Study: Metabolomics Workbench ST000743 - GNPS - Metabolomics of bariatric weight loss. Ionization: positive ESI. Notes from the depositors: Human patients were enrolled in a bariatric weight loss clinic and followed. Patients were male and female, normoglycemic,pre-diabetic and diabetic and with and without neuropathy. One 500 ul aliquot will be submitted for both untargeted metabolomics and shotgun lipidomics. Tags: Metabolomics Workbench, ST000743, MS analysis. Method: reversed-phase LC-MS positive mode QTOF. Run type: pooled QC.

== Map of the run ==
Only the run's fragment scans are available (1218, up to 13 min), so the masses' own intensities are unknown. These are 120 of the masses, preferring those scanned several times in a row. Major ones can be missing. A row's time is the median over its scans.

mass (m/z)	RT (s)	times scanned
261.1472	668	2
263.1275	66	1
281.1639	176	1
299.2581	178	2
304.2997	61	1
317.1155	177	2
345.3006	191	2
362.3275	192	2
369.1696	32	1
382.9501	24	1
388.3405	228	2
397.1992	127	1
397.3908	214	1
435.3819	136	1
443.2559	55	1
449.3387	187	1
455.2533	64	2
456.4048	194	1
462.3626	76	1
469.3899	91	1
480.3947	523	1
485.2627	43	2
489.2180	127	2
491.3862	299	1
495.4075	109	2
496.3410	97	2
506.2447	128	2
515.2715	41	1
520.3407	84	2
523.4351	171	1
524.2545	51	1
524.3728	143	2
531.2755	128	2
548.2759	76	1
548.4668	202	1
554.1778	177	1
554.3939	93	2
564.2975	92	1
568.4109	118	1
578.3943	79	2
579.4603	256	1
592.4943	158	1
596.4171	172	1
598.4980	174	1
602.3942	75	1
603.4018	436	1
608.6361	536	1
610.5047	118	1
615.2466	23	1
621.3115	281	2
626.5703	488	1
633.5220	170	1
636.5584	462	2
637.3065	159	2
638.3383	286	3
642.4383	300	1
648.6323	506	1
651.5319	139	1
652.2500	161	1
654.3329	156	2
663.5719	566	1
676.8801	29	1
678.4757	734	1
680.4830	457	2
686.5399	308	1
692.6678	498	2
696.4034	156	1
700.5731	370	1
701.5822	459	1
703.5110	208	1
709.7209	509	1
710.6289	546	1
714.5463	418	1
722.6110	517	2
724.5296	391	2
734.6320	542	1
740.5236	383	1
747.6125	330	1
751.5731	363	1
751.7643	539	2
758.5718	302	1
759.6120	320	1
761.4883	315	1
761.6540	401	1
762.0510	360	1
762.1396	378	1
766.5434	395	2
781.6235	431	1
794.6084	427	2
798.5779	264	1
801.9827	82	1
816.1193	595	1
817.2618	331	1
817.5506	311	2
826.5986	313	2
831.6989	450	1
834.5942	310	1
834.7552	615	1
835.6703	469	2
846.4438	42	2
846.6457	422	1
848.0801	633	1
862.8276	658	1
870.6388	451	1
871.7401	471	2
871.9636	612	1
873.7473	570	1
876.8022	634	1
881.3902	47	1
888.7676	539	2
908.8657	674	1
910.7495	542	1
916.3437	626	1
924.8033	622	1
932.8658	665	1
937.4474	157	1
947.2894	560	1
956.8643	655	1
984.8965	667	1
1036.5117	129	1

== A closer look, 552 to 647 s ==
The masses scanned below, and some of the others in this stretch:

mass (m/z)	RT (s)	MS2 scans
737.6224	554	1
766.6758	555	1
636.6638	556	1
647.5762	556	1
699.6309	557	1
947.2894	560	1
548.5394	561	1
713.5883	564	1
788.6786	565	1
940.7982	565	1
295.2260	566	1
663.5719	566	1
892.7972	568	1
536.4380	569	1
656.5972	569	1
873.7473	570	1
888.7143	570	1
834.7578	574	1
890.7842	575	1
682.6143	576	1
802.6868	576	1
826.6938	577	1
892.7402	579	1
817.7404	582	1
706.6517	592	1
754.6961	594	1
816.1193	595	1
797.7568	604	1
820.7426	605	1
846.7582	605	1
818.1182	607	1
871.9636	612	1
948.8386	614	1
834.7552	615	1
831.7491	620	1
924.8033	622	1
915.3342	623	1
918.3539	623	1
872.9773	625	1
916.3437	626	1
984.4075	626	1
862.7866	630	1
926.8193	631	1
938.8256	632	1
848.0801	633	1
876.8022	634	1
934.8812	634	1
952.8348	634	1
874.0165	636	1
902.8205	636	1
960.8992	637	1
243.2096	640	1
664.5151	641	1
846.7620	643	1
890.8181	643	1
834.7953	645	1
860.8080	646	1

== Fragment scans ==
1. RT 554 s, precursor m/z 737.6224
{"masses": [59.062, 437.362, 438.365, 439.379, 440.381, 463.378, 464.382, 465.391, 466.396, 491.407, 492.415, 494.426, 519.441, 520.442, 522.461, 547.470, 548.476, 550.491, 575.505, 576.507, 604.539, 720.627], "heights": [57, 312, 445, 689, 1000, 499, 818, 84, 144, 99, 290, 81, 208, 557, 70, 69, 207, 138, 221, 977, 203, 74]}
Ion formula probably C47H81N2O4+. This ion alone may not settle the call. Estimated probability 0.51.
Peaks:
437.362 C27H49O4+
439.379 C27H51O4+
463.378 C29H51O4+
465.391 C29H53O4+
491.407 C31H55O4+
492.415 C31H56O4+•
519.441 C33H59O4+
547.470 C35H63O4+ (C12H18N2 lost)
548.476 C35H64O4+•
575.505 C37H67O4+ (C10H14N2 lost)
576.507 C37H68O4+•
604.539 C39H72O4+•

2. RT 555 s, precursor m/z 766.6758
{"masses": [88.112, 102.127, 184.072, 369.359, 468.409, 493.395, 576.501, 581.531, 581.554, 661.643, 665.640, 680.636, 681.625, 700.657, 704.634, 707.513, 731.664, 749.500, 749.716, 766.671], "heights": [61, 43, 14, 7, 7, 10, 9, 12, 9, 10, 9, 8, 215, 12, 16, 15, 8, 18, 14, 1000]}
Low-mass fragments fit 102.127 C6H16N+, 88.112 C5H14N+.

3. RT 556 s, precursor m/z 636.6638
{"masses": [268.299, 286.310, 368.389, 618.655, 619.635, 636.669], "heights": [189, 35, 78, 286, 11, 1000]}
Tentatively N-[(2S,3R)-3-hydroxyoctadecan-2-yl]tetracosanamide, CCCCCCCCCCCCCCCCCCCCCCCC(=O)NC(C)C(O)CCCCCCCCCCCCCCC or a related isomer (C42H85NO2, [M+H]+). Estimated probability 0.53.
Peaks:
268.299 C18H38N+
286.310 C18H40NO+
368.389 C24H50NO+
618.655 C42H84NO+ (H2O lost)
636.669 C42H86NO2+ (precursor)

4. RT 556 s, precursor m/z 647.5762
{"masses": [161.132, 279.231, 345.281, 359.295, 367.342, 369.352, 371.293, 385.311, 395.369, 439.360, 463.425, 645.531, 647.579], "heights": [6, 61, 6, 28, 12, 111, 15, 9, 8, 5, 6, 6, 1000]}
A weak lead: CE 18:3, C45H74O2, [M+H]+. Estimated probability 0.52.
Peaks:
161.132 C12H17+
279.231 C18H31O2+
345.281 C23H37O2+
359.295 C24H39O2+
369.352 C27H45+
371.293 C25H39O2+
385.311 C26H41O2+
395.369 C29H47+
647.579 C45H75O2+ (precursor)

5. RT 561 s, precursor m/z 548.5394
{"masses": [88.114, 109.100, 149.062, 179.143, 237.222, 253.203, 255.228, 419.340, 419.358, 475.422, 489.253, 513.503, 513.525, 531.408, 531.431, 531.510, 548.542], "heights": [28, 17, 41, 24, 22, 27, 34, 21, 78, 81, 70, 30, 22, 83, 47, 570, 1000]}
Candidate ion formulas, none certain: C36H70NO2+ 0.78. Assuming C36H70NO2+: assigned product ions: 531.510 C36H67O2+, 513.503 C36H65O+, 179.143 C12H19O+. Neutral losses: NH3 to 531.510.

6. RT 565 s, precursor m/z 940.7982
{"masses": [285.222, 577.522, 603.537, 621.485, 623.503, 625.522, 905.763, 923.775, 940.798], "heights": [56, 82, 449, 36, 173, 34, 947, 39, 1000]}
Ion formula probably C59H106NO7+. Estimated probability 0.82. Likely class: Glycerolipids.
Peaks:
285.222 C20H29O+
623.503 C41H67O4+
905.763 C59H101O6+ (H2O + NH3 lost)
923.775 C59H103O7+ (NH3 lost)
940.798 C59H106NO7+ (precursor)

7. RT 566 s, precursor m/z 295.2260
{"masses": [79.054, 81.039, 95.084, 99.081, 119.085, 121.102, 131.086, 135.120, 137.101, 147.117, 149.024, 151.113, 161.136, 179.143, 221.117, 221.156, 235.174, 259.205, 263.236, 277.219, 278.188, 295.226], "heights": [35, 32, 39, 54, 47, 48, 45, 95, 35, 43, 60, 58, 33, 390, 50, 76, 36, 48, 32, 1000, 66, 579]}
Composition C18H31O3+; not identified further. This scan alone may not settle the call.

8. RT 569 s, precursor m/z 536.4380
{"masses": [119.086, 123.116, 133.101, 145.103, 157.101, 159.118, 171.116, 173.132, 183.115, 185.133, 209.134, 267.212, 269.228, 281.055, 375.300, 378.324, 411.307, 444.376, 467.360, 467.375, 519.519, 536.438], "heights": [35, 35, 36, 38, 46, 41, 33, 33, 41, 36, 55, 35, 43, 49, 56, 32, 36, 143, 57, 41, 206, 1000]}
Low-mass fragments fit 173.132 C13H17+, 159.118 C12H15+, 157.101 C12H13+, 133.101 C10H13+, 123.116 C9H15+, 119.086 C9H11+.

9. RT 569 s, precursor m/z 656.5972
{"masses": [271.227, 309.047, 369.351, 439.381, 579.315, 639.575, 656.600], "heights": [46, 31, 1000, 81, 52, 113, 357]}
Ion C43H78NO3+, likely [M+NH4]+ of C43H74O3; structure open. Estimated probability 0.75. Likely class: Steroids and steroid derivatives.
Peaks:
271.227 C16H31O3+
369.351 C27H45+
639.575 C43H75O3+ (NH3 lost)
656.600 C43H78NO3+ (precursor)

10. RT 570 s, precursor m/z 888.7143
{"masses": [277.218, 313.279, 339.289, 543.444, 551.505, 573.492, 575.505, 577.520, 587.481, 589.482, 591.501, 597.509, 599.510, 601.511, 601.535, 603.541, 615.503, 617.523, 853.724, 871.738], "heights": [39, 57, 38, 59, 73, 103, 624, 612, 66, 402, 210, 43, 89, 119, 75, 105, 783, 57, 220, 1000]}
Composition C57H94NO6+; not identified further. Estimated probability 0.98. Likely class: Glycerolipids.
Peaks:
573.492 C40H63NO+•
575.505 C37H67O4+
577.520 C37H69O4+
587.481 C41H63O2+
589.482 C37H65O5+
597.509 C36H69O6+
601.535 C43H69O+
615.503 C42H65NO2+•

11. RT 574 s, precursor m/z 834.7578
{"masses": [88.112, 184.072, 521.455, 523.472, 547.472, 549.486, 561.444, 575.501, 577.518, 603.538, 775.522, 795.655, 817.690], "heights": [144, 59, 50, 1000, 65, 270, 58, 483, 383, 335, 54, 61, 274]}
Ion formula probably C52H100NO6+. Estimated probability 0.63.
Peaks:
521.455 C33H61O4+
523.472 C33H63O4+
547.472 C35H63O4+
549.486 C35H65O4+
575.501 C37H67O4+
577.518 C37H69O4+
603.538 C39H71O4+

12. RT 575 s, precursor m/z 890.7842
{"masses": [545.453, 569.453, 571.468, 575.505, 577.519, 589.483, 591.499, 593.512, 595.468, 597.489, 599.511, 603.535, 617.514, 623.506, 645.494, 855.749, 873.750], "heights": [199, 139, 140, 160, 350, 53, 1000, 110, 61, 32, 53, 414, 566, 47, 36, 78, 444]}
Ion formula probably C55H104NO7+.
Peaks:
545.453 C35H61O4+
575.505 C37H67O4+
577.519 C37H69O4+
589.483 C37H65O5+
591.499 C37H67O5+
593.512 C37H69O5+
603.535 C39H71O4+
617.514 C39H69O5+
873.750 C55H101O7+ (NH3 lost)

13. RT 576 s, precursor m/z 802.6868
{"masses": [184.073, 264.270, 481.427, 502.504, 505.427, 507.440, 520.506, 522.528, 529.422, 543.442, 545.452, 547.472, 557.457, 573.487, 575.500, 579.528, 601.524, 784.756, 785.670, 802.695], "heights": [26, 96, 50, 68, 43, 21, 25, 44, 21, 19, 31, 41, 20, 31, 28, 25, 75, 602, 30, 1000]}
Ion formula probably C50H92NO6+.

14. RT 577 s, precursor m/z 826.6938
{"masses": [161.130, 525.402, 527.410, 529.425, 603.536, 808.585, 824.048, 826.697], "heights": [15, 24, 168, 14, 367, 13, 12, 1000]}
Ion formula probably C52H92NO6+.
Peaks:
527.410 C34H55O4+
603.536 C39H71O4+
826.697 C52H92NO6+ (precursor)

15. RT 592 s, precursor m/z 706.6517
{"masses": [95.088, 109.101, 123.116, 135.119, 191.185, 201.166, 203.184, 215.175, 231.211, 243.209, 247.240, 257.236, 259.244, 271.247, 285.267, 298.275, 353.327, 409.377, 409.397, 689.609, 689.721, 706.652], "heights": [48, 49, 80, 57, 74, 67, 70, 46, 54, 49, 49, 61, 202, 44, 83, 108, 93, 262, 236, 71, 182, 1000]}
Ion formula probably C48H84NO2+.

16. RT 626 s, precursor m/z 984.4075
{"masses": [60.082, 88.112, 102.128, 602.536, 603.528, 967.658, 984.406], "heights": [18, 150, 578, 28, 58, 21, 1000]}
Low-mass fragments fit 102.128 C6H16N+, 88.112 C5H14N+.

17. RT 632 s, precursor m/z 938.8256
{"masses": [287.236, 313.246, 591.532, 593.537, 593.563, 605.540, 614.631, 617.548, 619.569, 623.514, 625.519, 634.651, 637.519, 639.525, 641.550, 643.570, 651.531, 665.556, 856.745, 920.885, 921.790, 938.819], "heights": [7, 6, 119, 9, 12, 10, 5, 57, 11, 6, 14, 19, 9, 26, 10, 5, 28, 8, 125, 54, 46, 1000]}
Ion formula probably C60H108NO6+. Estimated probability 0.79. Likely class: Glycerolipids.
Peaks:
287.236 C20H31O+
591.532 C38H71O4+
593.563 C42H73O+
617.548 C40H73O4+
625.519 C41H69O4+
634.651 C42H84NO2+
637.519 C42H69O4+
639.525 C41H69NO4+•
641.550 C42H73O4+
651.531 C43H71O4+
856.745 C55H100O6+•
921.790 C60H105O6+ (NH3 lost)
938.819 C60H108NO6+ (precursor)

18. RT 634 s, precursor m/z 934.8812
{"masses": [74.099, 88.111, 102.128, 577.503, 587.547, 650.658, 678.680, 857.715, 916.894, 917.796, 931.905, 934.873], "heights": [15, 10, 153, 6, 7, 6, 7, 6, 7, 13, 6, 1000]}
Low-mass fragments fit 102.128 C6H16N+, 88.111 C5H14N+.

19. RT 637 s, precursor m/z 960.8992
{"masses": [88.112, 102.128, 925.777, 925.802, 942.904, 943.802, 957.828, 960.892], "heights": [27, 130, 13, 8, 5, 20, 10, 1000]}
Ion formula probably C61H118NO6+. Estimated probability 0.83.

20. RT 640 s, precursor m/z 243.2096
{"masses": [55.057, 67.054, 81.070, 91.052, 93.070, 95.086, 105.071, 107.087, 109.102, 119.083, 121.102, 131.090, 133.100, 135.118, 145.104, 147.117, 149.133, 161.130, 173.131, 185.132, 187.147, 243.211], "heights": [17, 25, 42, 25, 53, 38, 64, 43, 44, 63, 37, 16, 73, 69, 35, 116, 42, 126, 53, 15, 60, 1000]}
Composition C18H27+; not identified further. Estimated probability 1.00.
Peaks:
67.054 C5H7+ (C13H20 lost)
81.070 C6H9+ (C12H18 lost)
93.070 C7H9+ (C11H18 lost)
95.086 C7H11+ (C11H16 lost)
109.102 C8H13+ (C10H14 lost)
121.102 C9H13+ (C9H14 lost)
133.100 C10H13+ (C8H14 lost)
135.118 C10H15+ (C8H12 lost)
147.117 C11H15+ (C7H12 lost)
149.133 C11H17+ (C7H10 lost)
173.131 C13H17+ (C5H10 lost)
185.132 C14H17+ (C4H10 lost)
187.147 C14H19+ (C4H8 lost)
243.211 C18H27+ (precursor)

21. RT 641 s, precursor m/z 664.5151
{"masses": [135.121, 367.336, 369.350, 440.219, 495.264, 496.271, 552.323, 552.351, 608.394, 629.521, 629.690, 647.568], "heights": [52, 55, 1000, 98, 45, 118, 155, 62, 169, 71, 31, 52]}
Ion formula probably C39H70NO7+. Estimated probability 0.52.
Peaks:
367.336 C27H43+
369.350 C27H45+
Possible structures for C39H66O7 [M+NH4]+ (probability):
cholesteryl 6-O-hexanoyl-galactoside, CCCCCC(=O)OCC1OC(OC2CCC3(C)C(=CCC4C3CCC3(C)C(C(C)CCCC(C)C)CCC43)C2)C(O)C(O)C1O 0.28
none of these 0.72

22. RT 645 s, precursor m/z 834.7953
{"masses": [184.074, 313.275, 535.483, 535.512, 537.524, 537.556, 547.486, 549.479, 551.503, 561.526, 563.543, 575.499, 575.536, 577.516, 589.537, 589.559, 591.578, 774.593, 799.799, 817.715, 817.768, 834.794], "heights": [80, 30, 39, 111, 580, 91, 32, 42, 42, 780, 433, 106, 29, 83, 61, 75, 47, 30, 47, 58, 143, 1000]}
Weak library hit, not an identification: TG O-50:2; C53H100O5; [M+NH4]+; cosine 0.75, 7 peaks. Neutral losses: NH3 to 817.768.

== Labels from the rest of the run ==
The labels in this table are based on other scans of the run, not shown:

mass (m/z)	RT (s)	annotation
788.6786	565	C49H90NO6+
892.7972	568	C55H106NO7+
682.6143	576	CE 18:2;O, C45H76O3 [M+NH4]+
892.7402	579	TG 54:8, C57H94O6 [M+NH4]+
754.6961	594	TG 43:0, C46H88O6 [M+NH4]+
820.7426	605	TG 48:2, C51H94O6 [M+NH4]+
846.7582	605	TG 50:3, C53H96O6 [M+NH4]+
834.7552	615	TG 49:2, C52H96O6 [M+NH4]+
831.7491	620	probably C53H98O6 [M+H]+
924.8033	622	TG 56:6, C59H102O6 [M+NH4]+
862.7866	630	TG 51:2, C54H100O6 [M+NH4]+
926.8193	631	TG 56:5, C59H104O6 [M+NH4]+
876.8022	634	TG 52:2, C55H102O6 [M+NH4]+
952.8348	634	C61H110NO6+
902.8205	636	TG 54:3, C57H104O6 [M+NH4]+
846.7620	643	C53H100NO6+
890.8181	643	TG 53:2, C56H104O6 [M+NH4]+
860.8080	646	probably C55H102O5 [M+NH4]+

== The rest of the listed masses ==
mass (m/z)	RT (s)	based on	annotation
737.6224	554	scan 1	tentatively C47H81N2O4+
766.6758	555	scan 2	unassigned
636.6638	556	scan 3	tentatively N-[(2S,3R)-3-hydroxyoctadecan-2-yl]tetracosanamide or an isomer, C42H85NO2 [M+H]+
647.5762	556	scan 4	tentatively CE 18:3, C45H74O2 [M+H]+
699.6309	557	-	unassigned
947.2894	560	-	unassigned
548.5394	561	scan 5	unassigned
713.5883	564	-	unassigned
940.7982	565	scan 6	tentatively C59H106NO7+
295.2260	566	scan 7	probably C18H31O3+
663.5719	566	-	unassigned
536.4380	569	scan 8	unassigned
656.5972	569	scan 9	probably C43H74O3 [M+NH4]+
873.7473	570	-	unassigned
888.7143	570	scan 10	C57H94NO6+
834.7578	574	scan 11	tentatively C52H100NO6+
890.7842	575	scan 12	tentatively C55H104NO7+
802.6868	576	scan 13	tentatively C50H92NO6+
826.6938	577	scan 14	tentatively C52H92NO6+
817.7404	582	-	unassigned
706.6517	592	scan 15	tentatively C48H84NO2+
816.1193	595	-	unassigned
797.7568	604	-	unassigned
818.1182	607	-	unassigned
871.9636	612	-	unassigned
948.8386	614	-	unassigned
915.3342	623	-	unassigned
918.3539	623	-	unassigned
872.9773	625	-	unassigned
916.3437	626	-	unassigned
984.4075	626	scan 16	unassigned
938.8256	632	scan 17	tentatively C60H108NO6+
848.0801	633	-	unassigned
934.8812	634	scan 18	unassigned
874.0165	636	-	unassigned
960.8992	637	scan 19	tentatively C61H118NO6+
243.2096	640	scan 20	C18H27+
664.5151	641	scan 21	tentatively C39H70NO7+
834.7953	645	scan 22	unassigned